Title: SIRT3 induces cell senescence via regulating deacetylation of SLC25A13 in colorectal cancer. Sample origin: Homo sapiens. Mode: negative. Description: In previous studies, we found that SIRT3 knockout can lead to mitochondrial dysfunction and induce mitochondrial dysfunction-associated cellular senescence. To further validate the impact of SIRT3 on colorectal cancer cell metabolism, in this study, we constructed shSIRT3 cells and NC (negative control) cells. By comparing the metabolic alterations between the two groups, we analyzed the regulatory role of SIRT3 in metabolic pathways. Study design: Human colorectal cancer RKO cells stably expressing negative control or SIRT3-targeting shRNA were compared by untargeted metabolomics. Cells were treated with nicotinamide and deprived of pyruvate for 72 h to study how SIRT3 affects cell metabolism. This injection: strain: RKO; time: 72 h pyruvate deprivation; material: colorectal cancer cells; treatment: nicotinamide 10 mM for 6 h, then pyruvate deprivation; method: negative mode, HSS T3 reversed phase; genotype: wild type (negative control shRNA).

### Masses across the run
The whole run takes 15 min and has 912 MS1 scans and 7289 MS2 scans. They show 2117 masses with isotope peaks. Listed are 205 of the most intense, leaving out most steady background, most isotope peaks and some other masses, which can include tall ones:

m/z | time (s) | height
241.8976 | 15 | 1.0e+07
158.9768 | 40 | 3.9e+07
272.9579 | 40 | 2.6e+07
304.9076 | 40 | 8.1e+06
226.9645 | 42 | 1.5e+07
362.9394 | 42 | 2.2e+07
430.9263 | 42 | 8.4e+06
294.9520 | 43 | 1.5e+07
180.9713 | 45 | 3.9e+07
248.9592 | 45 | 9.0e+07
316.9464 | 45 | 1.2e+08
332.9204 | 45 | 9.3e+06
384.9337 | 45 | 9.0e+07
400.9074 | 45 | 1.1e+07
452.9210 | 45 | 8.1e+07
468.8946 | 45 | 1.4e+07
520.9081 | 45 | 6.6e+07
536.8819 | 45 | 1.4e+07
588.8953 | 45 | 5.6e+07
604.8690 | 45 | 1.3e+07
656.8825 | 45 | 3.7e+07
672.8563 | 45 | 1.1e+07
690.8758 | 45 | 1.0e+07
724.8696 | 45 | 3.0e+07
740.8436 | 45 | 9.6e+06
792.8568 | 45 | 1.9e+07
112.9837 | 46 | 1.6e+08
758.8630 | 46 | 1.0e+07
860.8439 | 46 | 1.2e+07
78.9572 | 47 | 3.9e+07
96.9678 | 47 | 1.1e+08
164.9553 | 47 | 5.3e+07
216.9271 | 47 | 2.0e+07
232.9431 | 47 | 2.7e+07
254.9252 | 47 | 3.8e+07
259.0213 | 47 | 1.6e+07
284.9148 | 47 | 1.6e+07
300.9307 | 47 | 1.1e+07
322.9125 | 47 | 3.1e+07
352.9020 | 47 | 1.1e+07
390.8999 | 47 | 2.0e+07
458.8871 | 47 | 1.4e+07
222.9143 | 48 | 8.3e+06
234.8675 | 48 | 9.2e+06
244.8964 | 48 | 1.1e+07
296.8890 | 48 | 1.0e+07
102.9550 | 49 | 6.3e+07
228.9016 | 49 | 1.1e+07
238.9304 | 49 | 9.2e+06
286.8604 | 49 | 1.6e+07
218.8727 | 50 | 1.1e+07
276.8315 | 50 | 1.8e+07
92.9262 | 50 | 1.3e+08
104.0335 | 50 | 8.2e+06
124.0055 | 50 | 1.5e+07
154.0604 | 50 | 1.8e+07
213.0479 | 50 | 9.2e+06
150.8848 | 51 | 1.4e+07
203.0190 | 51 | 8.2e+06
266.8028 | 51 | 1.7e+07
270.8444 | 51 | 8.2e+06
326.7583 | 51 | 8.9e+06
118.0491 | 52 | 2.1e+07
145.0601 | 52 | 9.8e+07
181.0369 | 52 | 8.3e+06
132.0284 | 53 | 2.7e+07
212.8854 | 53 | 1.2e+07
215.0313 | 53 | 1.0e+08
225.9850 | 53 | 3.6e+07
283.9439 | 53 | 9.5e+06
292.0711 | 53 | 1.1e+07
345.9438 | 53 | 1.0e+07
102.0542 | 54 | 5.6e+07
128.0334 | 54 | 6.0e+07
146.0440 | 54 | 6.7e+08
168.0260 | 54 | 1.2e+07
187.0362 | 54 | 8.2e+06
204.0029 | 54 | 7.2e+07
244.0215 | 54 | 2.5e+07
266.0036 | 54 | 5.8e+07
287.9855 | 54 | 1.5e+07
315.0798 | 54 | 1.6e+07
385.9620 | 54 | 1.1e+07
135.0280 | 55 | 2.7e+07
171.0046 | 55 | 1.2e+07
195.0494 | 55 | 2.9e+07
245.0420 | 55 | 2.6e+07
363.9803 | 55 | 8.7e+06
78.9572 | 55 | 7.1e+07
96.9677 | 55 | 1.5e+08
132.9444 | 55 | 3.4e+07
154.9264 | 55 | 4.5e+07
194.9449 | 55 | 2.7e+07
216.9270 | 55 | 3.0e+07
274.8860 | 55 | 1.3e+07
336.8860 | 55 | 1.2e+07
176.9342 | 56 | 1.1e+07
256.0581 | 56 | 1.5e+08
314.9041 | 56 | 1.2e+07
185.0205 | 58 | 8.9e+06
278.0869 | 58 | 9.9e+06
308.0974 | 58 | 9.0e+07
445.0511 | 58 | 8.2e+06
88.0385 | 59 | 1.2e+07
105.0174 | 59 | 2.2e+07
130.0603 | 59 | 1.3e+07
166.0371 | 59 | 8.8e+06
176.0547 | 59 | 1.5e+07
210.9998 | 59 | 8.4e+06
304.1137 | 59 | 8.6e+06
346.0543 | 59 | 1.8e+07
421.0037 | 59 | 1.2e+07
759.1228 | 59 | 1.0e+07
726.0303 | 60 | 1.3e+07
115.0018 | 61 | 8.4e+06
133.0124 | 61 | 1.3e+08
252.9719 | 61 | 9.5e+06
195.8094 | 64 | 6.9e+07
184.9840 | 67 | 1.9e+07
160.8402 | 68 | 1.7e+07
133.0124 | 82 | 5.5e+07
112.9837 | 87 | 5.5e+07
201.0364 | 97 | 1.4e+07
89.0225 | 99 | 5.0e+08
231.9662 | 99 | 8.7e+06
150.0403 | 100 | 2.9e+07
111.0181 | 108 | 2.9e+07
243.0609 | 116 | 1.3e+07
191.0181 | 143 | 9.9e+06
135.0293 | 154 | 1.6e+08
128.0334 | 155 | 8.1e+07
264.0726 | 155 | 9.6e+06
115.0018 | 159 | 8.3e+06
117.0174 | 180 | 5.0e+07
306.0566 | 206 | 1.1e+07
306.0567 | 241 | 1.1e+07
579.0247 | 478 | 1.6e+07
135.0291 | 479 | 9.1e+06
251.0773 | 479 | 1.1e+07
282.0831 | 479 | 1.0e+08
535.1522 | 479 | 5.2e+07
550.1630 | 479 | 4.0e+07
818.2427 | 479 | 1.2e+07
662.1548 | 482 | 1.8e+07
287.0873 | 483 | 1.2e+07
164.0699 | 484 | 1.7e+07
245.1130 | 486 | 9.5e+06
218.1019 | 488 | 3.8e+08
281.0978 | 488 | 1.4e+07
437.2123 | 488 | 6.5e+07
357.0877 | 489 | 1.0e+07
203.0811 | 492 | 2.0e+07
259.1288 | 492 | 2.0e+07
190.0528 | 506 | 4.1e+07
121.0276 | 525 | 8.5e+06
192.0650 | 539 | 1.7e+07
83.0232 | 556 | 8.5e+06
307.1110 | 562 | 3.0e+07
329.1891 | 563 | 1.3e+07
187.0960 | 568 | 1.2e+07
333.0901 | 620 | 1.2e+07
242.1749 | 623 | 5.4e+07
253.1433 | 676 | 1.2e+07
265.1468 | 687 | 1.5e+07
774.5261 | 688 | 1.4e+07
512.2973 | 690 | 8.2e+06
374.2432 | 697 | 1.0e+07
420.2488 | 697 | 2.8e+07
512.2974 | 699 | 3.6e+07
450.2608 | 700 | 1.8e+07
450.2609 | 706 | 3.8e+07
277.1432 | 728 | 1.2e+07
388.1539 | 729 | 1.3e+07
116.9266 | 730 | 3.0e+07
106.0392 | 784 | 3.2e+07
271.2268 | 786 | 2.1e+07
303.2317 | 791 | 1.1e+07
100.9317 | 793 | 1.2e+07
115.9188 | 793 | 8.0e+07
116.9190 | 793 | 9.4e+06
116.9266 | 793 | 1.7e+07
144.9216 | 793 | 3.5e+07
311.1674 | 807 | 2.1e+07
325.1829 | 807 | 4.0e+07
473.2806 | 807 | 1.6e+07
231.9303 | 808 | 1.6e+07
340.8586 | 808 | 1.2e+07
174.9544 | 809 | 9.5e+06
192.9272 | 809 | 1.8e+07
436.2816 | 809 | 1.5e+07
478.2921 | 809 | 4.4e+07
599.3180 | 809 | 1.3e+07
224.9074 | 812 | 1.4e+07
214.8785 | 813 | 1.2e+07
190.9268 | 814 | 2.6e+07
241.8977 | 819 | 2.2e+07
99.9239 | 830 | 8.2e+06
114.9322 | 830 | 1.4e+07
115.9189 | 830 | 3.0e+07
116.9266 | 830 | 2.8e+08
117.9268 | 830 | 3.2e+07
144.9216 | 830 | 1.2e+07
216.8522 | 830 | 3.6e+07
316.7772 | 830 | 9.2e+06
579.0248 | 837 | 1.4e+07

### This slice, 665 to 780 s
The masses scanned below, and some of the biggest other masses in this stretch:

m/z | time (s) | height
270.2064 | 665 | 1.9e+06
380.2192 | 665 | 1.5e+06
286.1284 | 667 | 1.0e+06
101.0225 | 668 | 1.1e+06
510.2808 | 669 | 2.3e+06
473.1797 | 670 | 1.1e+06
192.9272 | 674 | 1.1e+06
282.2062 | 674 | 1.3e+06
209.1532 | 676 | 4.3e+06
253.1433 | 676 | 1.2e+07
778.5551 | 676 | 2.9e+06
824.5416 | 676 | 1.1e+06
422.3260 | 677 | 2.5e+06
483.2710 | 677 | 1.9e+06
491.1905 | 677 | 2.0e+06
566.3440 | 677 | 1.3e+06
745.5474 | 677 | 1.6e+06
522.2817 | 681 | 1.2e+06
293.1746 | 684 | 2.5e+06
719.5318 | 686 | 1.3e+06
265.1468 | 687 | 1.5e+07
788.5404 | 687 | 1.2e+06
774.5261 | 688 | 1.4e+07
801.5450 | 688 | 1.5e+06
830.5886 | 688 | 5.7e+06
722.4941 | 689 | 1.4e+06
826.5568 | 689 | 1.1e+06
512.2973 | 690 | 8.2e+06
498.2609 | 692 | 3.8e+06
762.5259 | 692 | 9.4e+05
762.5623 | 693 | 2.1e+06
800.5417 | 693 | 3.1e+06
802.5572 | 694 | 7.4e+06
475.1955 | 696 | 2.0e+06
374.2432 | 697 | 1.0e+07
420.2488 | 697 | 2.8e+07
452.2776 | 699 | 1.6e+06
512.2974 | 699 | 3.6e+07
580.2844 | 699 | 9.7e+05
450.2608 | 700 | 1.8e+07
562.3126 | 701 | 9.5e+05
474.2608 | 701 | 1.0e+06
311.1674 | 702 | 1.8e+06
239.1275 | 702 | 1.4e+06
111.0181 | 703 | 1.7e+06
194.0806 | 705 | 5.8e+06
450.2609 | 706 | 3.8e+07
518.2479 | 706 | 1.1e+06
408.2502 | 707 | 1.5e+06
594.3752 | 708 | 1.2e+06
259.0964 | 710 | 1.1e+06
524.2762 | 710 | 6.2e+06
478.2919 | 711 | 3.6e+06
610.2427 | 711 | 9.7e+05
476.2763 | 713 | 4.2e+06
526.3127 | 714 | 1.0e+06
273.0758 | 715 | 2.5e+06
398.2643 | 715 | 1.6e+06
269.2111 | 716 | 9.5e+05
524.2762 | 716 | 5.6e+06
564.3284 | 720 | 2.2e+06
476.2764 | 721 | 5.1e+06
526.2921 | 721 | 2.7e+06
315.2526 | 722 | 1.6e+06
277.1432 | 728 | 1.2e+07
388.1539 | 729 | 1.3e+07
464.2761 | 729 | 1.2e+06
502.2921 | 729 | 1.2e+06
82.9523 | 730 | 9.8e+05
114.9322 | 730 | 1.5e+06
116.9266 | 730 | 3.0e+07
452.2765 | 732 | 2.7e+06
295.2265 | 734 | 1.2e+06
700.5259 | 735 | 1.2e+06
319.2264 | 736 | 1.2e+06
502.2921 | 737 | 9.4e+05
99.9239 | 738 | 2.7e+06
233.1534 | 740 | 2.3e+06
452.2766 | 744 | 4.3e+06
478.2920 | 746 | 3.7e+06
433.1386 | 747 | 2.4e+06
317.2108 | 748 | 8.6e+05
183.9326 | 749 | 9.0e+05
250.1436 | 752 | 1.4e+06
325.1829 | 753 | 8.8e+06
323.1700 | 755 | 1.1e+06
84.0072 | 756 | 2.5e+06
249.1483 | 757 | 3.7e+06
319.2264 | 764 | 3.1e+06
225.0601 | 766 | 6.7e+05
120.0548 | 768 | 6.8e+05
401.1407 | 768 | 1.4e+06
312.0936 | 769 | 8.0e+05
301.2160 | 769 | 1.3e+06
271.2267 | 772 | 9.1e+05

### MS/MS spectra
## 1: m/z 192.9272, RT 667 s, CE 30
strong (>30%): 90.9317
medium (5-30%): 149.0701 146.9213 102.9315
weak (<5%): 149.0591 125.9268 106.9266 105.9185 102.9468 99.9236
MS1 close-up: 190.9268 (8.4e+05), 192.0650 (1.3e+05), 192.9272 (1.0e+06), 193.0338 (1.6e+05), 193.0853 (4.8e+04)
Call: Reads as inorganic or metal-containing ion. Confidence 0.80.

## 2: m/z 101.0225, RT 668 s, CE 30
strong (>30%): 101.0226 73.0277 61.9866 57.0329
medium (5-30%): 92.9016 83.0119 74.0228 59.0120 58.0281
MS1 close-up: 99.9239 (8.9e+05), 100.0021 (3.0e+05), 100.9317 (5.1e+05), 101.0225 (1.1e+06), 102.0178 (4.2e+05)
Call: Losses from the precursor: CO to 73.0277, C2H2O to 59.0120, CO2 to 57.0329. No formula scored well. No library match.

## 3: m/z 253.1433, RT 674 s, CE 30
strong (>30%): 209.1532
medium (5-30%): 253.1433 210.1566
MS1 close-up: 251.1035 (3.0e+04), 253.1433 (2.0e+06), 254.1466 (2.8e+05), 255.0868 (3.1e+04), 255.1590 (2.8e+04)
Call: [M-H]- of C14H22O4, probably C=C1C(=O)OC(CCCCCCCC)C1C(=O)O. Confidence 0.81.
Possible structures for C14H22O4 [M-H]- (probability):
  0.81 C=C1C(=O)OC(CCCCCCCC)C1C(=O)O
  0.19 none of these
Peak formulas, by exact mass:
  209.1532 = C13H21O2- (CO2 lost)
  253.1433 = precursor

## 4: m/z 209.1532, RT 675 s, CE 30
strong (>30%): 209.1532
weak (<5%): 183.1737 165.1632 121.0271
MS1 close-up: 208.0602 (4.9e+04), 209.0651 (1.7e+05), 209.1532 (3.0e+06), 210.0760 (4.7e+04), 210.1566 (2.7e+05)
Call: Appears at about the same time as scan 3, whose fragments include this mass, so it may be a piece formed before the scan. From this scan alone: Tentative composition C13H21O2-. May be an in-source fragment.

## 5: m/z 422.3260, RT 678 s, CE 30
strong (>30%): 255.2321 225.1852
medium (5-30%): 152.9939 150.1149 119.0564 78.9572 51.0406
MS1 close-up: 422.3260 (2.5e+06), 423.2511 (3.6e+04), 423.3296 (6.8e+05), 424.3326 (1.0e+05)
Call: Tentative composition C25H44NO4-. Confidence 0.58.
Peak formulas, by exact mass:
  225.1852 = C14H25O2-
  255.2321 = C16H31O2-

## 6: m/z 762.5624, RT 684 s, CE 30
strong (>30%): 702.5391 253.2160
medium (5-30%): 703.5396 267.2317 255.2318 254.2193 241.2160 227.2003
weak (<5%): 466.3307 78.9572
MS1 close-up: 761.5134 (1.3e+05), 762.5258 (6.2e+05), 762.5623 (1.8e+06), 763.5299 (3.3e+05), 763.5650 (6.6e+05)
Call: A weak lead: PC O-32:1, C40H80NO7P, [M+HCOO]-. Confidence 0.65.
Peak formulas, by exact mass:
  227.2003 = C14H27O2-
  241.2160 = C15H29O2-
  253.2160 = C16H29O2-
  255.2318 = C16H31O2-
  267.2317 = C17H31O2-
  702.5391 = C39H77NO7P- (C2H4O2 lost)

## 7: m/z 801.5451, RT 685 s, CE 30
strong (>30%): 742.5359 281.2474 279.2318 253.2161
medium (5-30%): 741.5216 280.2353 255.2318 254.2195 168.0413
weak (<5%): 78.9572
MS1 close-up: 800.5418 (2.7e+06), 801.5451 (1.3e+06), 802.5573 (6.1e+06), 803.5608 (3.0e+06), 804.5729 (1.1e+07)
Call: Lipid PC 34:3 (C42H78NO8P, [M+HCOO]-); chains and positions are not fixed. What was isolated is the M+1 isotope of that ion. Confidence 0.91.

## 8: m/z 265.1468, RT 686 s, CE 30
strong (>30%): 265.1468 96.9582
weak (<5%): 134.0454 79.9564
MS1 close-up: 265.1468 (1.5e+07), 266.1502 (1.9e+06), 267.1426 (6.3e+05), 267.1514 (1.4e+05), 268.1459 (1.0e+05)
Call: [M-H]- of C12H26O4S; probably Dodecyl sulfate, CCCCCCCCCCCCOS(=O)(=O)O or a near isomer.

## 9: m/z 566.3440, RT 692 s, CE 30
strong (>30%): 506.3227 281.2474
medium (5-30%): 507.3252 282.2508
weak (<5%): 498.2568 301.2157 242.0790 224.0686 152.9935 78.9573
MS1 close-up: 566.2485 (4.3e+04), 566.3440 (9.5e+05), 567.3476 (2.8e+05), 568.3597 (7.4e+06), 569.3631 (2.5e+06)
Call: LPC 18:1, C26H52NO7P, [M+HCOO]-; lysophosphatidylcholine by its class-specific fragments.
Peak formulas, by exact mass:
  281.2474 = C18H33O2-
  506.3227 = C25H49NO7P- (C2H4O2 lost)

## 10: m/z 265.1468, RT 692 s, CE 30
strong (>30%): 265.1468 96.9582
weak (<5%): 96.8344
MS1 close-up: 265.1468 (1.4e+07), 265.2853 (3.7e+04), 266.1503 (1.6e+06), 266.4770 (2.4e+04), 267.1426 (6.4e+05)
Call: Ion formula C12H25O4S-; adduct and structure open. A better scan would help confirm this.

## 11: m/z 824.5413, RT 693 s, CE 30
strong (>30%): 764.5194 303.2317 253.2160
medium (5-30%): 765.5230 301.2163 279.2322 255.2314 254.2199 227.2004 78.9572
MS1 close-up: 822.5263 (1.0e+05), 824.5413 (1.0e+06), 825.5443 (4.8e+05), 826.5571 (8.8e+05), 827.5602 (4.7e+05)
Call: The fragments point to phosphatidylcholine: PC 16:1_20:4, C44H78NO8P, [M+HCOO]-. Double-bond positions are not determined.
Peak formulas, by exact mass:
  227.2004 = C14H27O2-
  253.2160 = C16H29O2-
  255.2314 = C16H31O2-
  303.2317 = C20H31O2-
  764.5194 = C43H75NO8P- (C2H4O2 lost)

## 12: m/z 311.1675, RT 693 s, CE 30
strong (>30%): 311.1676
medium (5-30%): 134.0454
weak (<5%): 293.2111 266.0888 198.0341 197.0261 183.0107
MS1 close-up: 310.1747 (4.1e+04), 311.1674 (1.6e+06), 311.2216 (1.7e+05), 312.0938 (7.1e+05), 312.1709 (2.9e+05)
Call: Ion formula C17H27O3S-; adduct and structure open.

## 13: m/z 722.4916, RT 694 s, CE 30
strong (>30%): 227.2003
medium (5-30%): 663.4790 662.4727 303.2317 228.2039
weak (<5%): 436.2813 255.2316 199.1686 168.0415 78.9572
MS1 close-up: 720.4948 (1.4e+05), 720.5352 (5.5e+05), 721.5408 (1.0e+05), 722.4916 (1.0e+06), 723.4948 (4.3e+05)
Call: Likely the lipid PC 28:0 (C36H72NO8P, [M+HCOO]-). Confidence 0.79.
Peak formulas, by exact mass:
  227.2003 = C14H27O2-
  303.2317 = C20H31O2-
  662.4727 = C35H69NO8P- (C2H4O2 lost)

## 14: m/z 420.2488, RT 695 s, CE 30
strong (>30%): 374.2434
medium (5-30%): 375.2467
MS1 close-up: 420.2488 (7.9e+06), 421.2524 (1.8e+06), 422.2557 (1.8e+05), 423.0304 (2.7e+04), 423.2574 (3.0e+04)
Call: Ion formula C22H34N3O5-; adduct and structure open. Confidence 0.96. Class: Benzene and substituted derivatives.
Peak formulas, by exact mass:
  374.2434 = C21H32N3O3- (CH2O2 lost)

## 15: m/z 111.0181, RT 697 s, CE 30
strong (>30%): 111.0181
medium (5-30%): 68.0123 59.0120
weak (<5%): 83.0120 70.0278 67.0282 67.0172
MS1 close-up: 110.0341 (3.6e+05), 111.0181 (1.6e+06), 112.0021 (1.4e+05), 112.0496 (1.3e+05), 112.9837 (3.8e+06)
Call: Losses from the precursor: HNCO to 68.0123, CO2 to 67.0282. No formula scored well. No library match.

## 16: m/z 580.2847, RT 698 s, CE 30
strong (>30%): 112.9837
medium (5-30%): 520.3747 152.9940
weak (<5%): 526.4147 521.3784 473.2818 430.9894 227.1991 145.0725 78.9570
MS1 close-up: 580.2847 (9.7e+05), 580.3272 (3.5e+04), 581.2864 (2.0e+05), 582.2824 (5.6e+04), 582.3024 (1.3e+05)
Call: Tentative composition C24H48NNaO11P-. This ion alone may not settle the call. Much of the strong signal is not assigned to this ion.

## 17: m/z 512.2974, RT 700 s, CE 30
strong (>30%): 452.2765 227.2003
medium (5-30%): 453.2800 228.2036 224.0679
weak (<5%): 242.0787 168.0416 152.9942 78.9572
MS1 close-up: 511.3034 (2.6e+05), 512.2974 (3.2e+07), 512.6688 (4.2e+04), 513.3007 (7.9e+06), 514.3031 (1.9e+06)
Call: [M+HCOO]- of LPC 14:0, C22H46NO7P (rule-based lipid annotation).
Peak formulas, by exact mass:
  224.0679 = C7H15NO5P-
  227.2003 = C14H27O2-
  452.2765 = C21H43NO7P- (C2H4O2 lost)

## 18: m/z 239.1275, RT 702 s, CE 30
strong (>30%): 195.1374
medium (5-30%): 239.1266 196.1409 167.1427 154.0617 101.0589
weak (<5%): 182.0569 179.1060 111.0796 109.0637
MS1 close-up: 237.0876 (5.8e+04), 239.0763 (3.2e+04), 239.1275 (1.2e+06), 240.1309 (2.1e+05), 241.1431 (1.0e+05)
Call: C13H19O4-; most likely C13H20O4 as [M-H]-. No structure assigned. Confidence 0.99.
Possible structures for C13H20O4 [M-H]- (probability):
  0.07 CC(C)CC(=O)C1=C(O)C(CC(C)C)OC1=O
  0.07 CC(C)(C)C(=O)C1(O)OC(=O)C=C1C(C)(C)C (in silico)
  0.86 none of these
Peak formulas, by exact mass:
  154.0617 = C8H10O3-•
  167.1427 = C11H19O- (C2O3 lost)
  195.1374 = C12H19O2- (CO2 lost)
  239.1266 = precursor

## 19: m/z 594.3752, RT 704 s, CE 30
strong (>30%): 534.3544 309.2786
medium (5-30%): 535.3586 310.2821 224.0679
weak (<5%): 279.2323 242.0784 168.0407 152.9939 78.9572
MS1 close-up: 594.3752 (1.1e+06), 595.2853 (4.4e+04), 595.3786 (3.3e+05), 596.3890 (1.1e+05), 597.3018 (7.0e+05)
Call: Lipid: LPC 20:1 (C28H56NO7P, [M+HCOO]-). The chain is known only by its carbons and double bonds.
Peak formulas, by exact mass:
  152.9939 = C3H6O5P-
  224.0679 = C7H15NO5P-
  309.2786 = C20H37O2-
  534.3544 = C27H53NO7P- (C2H4O2 lost)

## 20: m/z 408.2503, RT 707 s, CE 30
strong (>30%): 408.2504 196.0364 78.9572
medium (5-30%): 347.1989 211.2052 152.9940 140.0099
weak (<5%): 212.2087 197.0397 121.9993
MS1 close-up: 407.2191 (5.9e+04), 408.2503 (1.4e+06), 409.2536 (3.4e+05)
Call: Ion formula C19H39NO6P-; adduct and structure open. Confidence 1.00. Class: Glycerophospholipids.
Peak formulas, by exact mass:
  140.0099 = C2H7NO4P-
  152.9940 = C3H6O5P-
  196.0364 = C5H11NO5P-
  211.2052 = C14H27O-
  408.2504 = precursor

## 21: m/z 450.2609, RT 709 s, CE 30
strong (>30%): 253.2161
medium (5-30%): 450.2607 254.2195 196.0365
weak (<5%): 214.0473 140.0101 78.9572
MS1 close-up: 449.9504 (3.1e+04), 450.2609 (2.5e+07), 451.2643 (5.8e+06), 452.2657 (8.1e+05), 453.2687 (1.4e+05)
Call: [M-H]- of LPE 16:1, C21H42NO7P (rule-based lipid annotation). The chain is known only by its carbons and double bonds.
Peak formulas, by exact mass:
  196.0365 = C5H11NO5P-
  253.2161 = C16H29O2-
  450.2607 = precursor

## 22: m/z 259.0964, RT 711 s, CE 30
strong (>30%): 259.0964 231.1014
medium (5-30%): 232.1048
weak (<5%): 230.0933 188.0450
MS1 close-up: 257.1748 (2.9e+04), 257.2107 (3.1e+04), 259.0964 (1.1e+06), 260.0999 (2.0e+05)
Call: C15H15O4-; most likely C15H16O4 as [M-H]-. No structure assigned. Confidence 1.00.
Possible structures for C15H16O4 [M-H]- (probability):
  0.41 Hemigossypol, Cc1cc(O)c2c(C=O)c(O)c(O)c(C(C)C)c2c1
  0.07 Cc1cc2c(C(C)C)c(O)c(O)cc2c(O)c1C=O
  0.06 Cc1ccc2c(C=O)c(O)c(O)c(C(C)C)c2c1O
  0.46 none of these
Peak formulas, by exact mass:
  231.1014 = C14H15O3- (CO lost)
  259.0964 = precursor

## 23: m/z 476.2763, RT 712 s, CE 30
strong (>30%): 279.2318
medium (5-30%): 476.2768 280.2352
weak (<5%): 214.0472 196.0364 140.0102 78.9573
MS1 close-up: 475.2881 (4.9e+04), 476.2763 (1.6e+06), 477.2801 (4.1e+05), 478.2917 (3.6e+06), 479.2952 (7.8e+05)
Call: LPE 18:2, C23H44NO7P, [M-H]-; lysophosphatidylethanolamine by its class-specific fragments. The chain is known only by its carbons and double bonds.
Peak formulas, by exact mass:
  279.2318 = C18H31O2-
  476.2768 = precursor

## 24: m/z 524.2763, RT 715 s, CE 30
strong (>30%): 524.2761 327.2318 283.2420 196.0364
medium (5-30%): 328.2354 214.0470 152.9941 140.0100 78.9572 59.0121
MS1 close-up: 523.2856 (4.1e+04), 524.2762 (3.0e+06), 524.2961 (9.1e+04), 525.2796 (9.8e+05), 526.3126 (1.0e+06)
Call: LPE 22:6, C27H44NO7P, [M-H]-; lysophosphatidylethanolamine by its class-specific fragments. The chain is known only by its carbons and double bonds.
Peak formulas, by exact mass:
  140.0100 = C2H7NO4P-
  152.9941 = C3H6O5P-
  196.0364 = C5H11NO5P-
  214.0470 = C5H13NO6P-
  283.2420 = C21H31-
  524.2761 = precursor

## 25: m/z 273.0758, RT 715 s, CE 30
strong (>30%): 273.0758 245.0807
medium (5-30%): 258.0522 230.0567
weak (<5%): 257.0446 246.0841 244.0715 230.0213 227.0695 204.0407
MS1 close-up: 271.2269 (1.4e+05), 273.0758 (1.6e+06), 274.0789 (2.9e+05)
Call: C15H13O5-; most likely C15H14O5 as [M-H]-. No structure assigned. Confidence 1.00. Class: Prenol lipids.
Possible structures for C15H14O5 [M-H]- (probability):
  0.43 Hemigossypolone, CC1=CC(=O)c2c(C=O)c(O)c(O)c(C(C)C)c2C1=O
  0.23 CC1Oc2c(O)c3c(c(O)c2C1(C)C)C=CC(=O)C3=O
  0.12 CC1=C(O)c2c(C(C)C)cc(O)c(C=O)c2C(=O)C1=O
  0.22 none of these
Peak formulas, by exact mass:
  230.0567 = C13H10O4-•
  245.0807 = C14H13O4- (CO lost)
  258.0522 = C14H10O5-•
  273.0758 = precursor

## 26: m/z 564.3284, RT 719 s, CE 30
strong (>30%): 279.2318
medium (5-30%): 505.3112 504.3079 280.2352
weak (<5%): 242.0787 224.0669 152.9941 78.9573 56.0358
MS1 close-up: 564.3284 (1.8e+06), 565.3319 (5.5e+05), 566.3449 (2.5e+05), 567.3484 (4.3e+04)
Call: LPC 18:2, C26H50NO7P, [M+HCOO]-; lysophosphatidylcholine by its class-specific fragments. The chain is known only by its carbons and double bonds.
Peak formulas, by exact mass:
  279.2318 = C18H31O2-

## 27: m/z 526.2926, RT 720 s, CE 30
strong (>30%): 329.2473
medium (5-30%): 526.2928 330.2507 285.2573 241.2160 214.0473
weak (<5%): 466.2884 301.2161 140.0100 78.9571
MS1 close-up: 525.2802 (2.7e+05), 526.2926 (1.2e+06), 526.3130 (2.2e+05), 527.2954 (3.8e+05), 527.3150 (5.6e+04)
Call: [M-H]- of LPE 22:5, C27H46NO7P (rule-based lipid annotation).
Peak formulas, by exact mass:
  214.0473 = C5H13NO6P-
  241.2160 = C15H29O2-
  285.2573 = C21H33-
  329.2473 = C22H33O2-
  526.2928 = precursor

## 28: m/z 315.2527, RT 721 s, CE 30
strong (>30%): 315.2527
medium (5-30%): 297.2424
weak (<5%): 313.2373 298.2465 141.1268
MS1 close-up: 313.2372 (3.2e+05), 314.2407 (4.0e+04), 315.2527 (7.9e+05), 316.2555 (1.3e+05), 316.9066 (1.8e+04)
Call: Ion formula C18H35O4-; adduct and structure open. Confidence 1.00. Class: Fatty Acyls. May be an in-source fragment.
Peak formulas, by exact mass:
  141.1268 = C9H17O-
  297.2424 = C18H33O3- (H2O lost)
  315.2527 = precursor

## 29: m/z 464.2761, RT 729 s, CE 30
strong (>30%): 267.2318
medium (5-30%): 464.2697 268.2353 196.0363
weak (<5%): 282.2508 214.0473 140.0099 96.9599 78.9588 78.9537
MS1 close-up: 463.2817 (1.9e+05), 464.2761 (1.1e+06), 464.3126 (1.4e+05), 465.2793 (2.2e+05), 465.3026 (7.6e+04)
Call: Level 3: LPE 17:1 | C22H44NO7P | [M-H]-.
Peak formulas, by exact mass:
  78.9588 = O3P-
  196.0363 = C5H11NO5P-
  267.2318 = C17H31O2-
  464.2697 = precursor

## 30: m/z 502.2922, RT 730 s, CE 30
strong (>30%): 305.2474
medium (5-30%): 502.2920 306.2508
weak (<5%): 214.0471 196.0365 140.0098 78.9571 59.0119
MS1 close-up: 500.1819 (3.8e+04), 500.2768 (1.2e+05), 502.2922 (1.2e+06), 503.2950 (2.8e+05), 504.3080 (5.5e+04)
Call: Lipid: LPE 20:3 (C25H46NO7P, [M-H]-). The chain is known only by its carbons and double bonds.
Peak formulas, by exact mass:
  214.0471 = C5H13NO6P-
  305.2474 = C20H33O2-
  502.2920 = precursor

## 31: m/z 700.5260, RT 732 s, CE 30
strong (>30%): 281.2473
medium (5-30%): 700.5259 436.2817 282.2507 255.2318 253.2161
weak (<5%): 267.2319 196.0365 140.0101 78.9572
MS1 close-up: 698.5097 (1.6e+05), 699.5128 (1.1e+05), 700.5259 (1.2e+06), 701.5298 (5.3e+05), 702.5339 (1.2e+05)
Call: C39H75NO7P-; most likely C39H76NO7P as [M-H]-. No structure assigned. Confidence 0.99. Class: Glycerophospholipids.
Peak formulas, by exact mass:
  253.2161 = C16H29O2-
  255.2318 = C16H31O2-
  281.2473 = C18H33O2-
  700.5259 = precursor

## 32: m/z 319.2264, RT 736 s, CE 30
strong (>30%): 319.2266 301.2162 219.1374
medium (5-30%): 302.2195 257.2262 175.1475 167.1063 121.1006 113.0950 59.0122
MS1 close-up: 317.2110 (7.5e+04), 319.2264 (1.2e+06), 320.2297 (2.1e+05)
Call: Ion formula C20H31O3-; adduct and structure open. Confidence 1.00. Class: Fatty Acyls.
Peak formulas, by exact mass:
  121.1006 = C9H13-
  167.1063 = C10H15O2-
  175.1475 = C13H19-
  219.1374 = C14H19O2-
  257.2262 = C19H29- (CH2O3 lost)
  301.2162 = C20H29O2- (H2O lost)
  319.2266 = precursor

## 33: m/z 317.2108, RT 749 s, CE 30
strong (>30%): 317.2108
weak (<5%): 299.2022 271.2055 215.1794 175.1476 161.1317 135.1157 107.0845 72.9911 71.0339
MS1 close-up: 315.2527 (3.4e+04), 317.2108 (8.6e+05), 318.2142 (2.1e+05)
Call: Ion formula C20H29O3-; adduct and structure open. Confidence 1.00.
Peak formulas, by exact mass:
  161.1317 = C12H17-
  175.1476 = C13H19-
  215.1794 = C16H23-
  271.2055 = C19H27O- (CH2O2 lost)
  317.2108 = precursor

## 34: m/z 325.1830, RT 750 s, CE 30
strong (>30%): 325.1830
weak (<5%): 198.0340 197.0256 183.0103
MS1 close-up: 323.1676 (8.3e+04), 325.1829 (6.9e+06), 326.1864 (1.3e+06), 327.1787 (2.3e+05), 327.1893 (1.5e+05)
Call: C18H29O3S-; most likely C18H30O3S as [M-H]-. No structure assigned. Confidence 0.99. Class: Benzene and substituted derivatives.
Possible structures for C18H30O3S [M-H]- (probability):
  0.28 4-dodecan-3-ylbenzenesulfonic acid, CCCCCCCCCC(CC)c1ccc(S(=O)(=O)O)cc1
  0.72 none of these
Peak formulas, by exact mass:
  183.0103 = C8H7O3S-
  197.0256 = C9H9O3S-
  198.0340 = C9H10O3S-•
  325.1830 = precursor

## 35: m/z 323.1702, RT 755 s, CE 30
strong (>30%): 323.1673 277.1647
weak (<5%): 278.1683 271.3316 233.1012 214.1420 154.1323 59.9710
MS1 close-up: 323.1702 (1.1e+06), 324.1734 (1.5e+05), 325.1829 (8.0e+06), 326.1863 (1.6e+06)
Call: Losses from the precursor: CH2O2 to 277.1647. Candidate ion formulas, none certain: C15H23N4O4- 0.10. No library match.

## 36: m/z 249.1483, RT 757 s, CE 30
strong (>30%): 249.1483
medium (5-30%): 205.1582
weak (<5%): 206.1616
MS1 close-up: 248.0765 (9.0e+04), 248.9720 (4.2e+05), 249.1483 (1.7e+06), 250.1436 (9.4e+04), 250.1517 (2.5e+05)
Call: C15H21O3-; most likely C15H22O3 as [M-H]-. No structure assigned. Confidence 0.99.
Peak formulas, by exact mass:
  205.1582 = C14H21O- (CO2 lost)
  249.1483 = precursor

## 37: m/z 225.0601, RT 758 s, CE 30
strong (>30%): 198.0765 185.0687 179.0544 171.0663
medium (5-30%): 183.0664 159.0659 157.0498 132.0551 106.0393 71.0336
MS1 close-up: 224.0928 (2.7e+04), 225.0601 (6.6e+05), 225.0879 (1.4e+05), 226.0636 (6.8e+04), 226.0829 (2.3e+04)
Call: Losses from the precursor: CH2O2 to 179.0544. No formula scored well. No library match.

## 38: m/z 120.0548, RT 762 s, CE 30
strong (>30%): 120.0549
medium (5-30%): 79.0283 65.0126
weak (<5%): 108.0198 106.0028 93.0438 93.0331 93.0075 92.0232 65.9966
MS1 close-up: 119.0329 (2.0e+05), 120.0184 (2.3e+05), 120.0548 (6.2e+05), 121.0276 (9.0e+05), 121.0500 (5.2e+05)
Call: Losses from the precursor: C2H4 to 92.0232. No formula scored well. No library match.

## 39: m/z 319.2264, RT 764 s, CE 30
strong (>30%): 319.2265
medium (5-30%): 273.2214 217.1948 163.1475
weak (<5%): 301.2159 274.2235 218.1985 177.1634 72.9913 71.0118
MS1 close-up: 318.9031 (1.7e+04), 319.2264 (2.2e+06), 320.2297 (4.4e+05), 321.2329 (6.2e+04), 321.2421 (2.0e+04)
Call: Ion formula C20H31O3-; adduct and structure open. Confidence 1.00.
Peak formulas, by exact mass:
  163.1475 = C12H19-
  177.1634 = C13H21-
  217.1948 = C16H25-
  273.2214 = C19H29O- (CH2O2 lost)
  301.2159 = C20H29O2- (H2O lost)
  319.2265 = precursor

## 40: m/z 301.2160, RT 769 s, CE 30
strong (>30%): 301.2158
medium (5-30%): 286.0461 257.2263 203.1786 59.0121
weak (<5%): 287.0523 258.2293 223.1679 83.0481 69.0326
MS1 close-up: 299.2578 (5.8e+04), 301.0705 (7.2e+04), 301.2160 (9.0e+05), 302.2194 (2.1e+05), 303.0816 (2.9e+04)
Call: Ion formula C20H29O2-; adduct and structure open. This ion alone may not settle the call. Confidence 0.97.
Peak formulas, by exact mass:
  203.1786 = C15H23- (C5H6O2 lost)
  223.1679 = C14H23O2- (C6H6 lost)
  257.2263 = C19H29- (CO2 lost)
  301.2158 = precursor

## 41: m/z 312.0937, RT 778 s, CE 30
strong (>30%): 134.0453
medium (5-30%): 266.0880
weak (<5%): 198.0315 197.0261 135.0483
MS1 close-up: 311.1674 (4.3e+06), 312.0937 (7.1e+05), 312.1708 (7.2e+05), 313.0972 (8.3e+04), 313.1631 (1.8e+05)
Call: Ion formula C11H14N5O6-; adduct and structure open. Confidence 1.00. Class: Purine nucleosides.
Peak formulas, by exact mass:
  266.0880 = C10H12N5O4- (CH2O2 lost)

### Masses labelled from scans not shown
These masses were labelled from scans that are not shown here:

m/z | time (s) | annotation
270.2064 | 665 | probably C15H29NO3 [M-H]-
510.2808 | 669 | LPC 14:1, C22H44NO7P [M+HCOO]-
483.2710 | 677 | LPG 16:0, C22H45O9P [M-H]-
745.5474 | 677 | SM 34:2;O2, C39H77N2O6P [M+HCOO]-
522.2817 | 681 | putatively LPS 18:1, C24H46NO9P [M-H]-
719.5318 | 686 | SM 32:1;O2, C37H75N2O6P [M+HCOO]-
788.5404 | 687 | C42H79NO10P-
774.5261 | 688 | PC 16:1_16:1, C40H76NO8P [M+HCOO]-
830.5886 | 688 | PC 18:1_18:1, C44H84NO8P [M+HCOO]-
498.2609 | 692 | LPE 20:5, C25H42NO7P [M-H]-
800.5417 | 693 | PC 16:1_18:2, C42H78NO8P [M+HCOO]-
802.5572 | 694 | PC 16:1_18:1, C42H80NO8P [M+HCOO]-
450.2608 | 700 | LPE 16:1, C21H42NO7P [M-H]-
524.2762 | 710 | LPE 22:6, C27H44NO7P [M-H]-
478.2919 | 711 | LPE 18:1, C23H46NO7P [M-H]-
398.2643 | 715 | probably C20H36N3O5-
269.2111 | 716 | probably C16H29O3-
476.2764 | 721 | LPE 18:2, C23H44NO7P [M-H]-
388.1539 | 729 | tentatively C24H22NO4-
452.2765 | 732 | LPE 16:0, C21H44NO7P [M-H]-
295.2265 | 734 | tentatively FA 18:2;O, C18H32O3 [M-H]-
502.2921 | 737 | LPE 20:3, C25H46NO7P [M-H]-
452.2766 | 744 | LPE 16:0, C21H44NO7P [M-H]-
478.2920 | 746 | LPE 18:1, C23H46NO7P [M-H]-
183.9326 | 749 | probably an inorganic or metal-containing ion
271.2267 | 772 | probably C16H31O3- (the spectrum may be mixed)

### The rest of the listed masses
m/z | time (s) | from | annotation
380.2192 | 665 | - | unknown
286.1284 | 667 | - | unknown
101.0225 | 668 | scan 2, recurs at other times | unknown (perhaps background, or a peak's tail)
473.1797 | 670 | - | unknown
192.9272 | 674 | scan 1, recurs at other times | probably an inorganic or metal-containing ion (perhaps background, or a peak's tail)
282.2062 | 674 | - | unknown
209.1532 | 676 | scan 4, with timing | C13H21O2-, probably an in-source fragment of the molecule that gives 253.1433 (likely C=C1C(=O)OC(CCCCCCCC)C1C(=O)O)
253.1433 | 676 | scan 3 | likely C=C1C(=O)OC(CCCCCCCC)C1C(=O)O, C14H22O4 [M-H]-
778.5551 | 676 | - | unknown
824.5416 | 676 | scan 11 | PC 16:1_20:4, C44H78NO8P [M+HCOO]-
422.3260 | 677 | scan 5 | tentatively C25H44NO4-
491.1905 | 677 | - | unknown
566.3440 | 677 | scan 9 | LPC 18:1, C26H52NO7P [M+HCOO]-
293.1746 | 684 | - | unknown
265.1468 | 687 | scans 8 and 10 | likely Dodecyl sulfate or an isomer, C12H26O4S [M-H]-, usually a lab contaminant
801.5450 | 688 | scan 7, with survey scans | probably an isotope peak of 800.5417
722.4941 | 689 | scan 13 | likely PC 28:0, C36H72NO8P [M+HCOO]-
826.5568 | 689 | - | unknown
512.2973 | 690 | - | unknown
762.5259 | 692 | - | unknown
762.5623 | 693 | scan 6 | tentatively PC O-32:1, C40H80NO7P [M+HCOO]-
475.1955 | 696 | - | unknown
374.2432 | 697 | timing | probably an in-source fragment of the molecule that gives 420.2488 (C22H34N3O5-)
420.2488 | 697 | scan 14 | C22H34N3O5-
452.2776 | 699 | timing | probably an in-source fragment of the molecule that gives 512.2974 (LPC 14:0)
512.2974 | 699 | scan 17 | LPC 14:0, C22H46NO7P [M+HCOO]-
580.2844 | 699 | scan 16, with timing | probably [M+HCOO+HCOONa]- of the molecule that gives 512.2974 (LPC 14:0)
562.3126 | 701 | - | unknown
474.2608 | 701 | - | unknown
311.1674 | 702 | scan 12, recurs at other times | probably C17H27O3S- (perhaps background, or a peak's tail)
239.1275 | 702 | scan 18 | probably C13H20O4 [M-H]-
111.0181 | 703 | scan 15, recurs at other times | unknown (perhaps background, or a peak's tail)
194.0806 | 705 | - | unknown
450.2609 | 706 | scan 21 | LPE 16:1, C21H42NO7P [M-H]-
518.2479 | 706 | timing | probably [M-H+HCOONa]- of the molecule that gives 450.2609 (LPE 16:1)
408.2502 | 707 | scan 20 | C19H39NO6P-
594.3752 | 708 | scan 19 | LPC 20:1, C28H56NO7P [M+HCOO]-
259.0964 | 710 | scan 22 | probably C15H16O4 [M-H]-
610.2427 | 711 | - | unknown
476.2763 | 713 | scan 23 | LPE 18:2, C23H44NO7P [M-H]-
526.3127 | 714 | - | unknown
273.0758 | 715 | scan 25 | probably C15H14O5 [M-H]-
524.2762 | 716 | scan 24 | LPE 22:6, C27H44NO7P [M-H]-
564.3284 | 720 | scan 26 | LPC 18:2, C26H50NO7P [M+HCOO]-
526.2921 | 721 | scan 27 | LPE 22:5, C27H46NO7P [M-H]-
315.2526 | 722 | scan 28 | C18H35O4-
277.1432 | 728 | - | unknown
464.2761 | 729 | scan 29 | LPE 17:1, C22H44NO7P [M-H]-
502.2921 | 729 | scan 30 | LPE 20:3, C25H46NO7P [M-H]-
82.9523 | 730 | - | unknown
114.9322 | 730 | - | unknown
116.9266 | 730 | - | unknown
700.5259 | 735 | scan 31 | probably C39H76NO7P [M-H]-
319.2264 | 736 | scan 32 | C20H31O3-
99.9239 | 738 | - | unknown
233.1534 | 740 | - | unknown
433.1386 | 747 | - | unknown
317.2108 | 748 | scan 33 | C20H29O3-
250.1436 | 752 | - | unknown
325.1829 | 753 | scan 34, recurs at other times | probably C18H30O3S [M-H]- (perhaps background, or a peak's tail)
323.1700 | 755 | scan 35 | unknown
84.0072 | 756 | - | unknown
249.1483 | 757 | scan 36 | probably C15H22O3 [M-H]-
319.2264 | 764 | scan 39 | C20H31O3-
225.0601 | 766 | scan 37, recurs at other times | unknown (perhaps background, or a peak's tail)
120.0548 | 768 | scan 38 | unknown
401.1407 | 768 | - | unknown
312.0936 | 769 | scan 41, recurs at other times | C11H14N5O6- (perhaps background, or a peak's tail)
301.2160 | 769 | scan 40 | probably C20H29O2-

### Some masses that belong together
- At 676 s, 2 masses probably come from one molecule, likely C=C1C(=O)OC(CCCCCCCC)C1C(=O)O (C14H22O4): 253.1433 [M-H]- and 209.1532 fragment.
- At 699 s, 3 masses probably come from one molecule, LPC 14:0 (C22H46NO7P): 512.2974 [M+HCOO]-, 580.2844 [M+HCOO+HCOONa]- and 452.2776 fragment.
- At 706 s, 2 masses probably come from one molecule, LPE 16:1 (C21H42NO7P): 450.2609 [M-H]- and 518.2479 [M-H+HCOONa]-.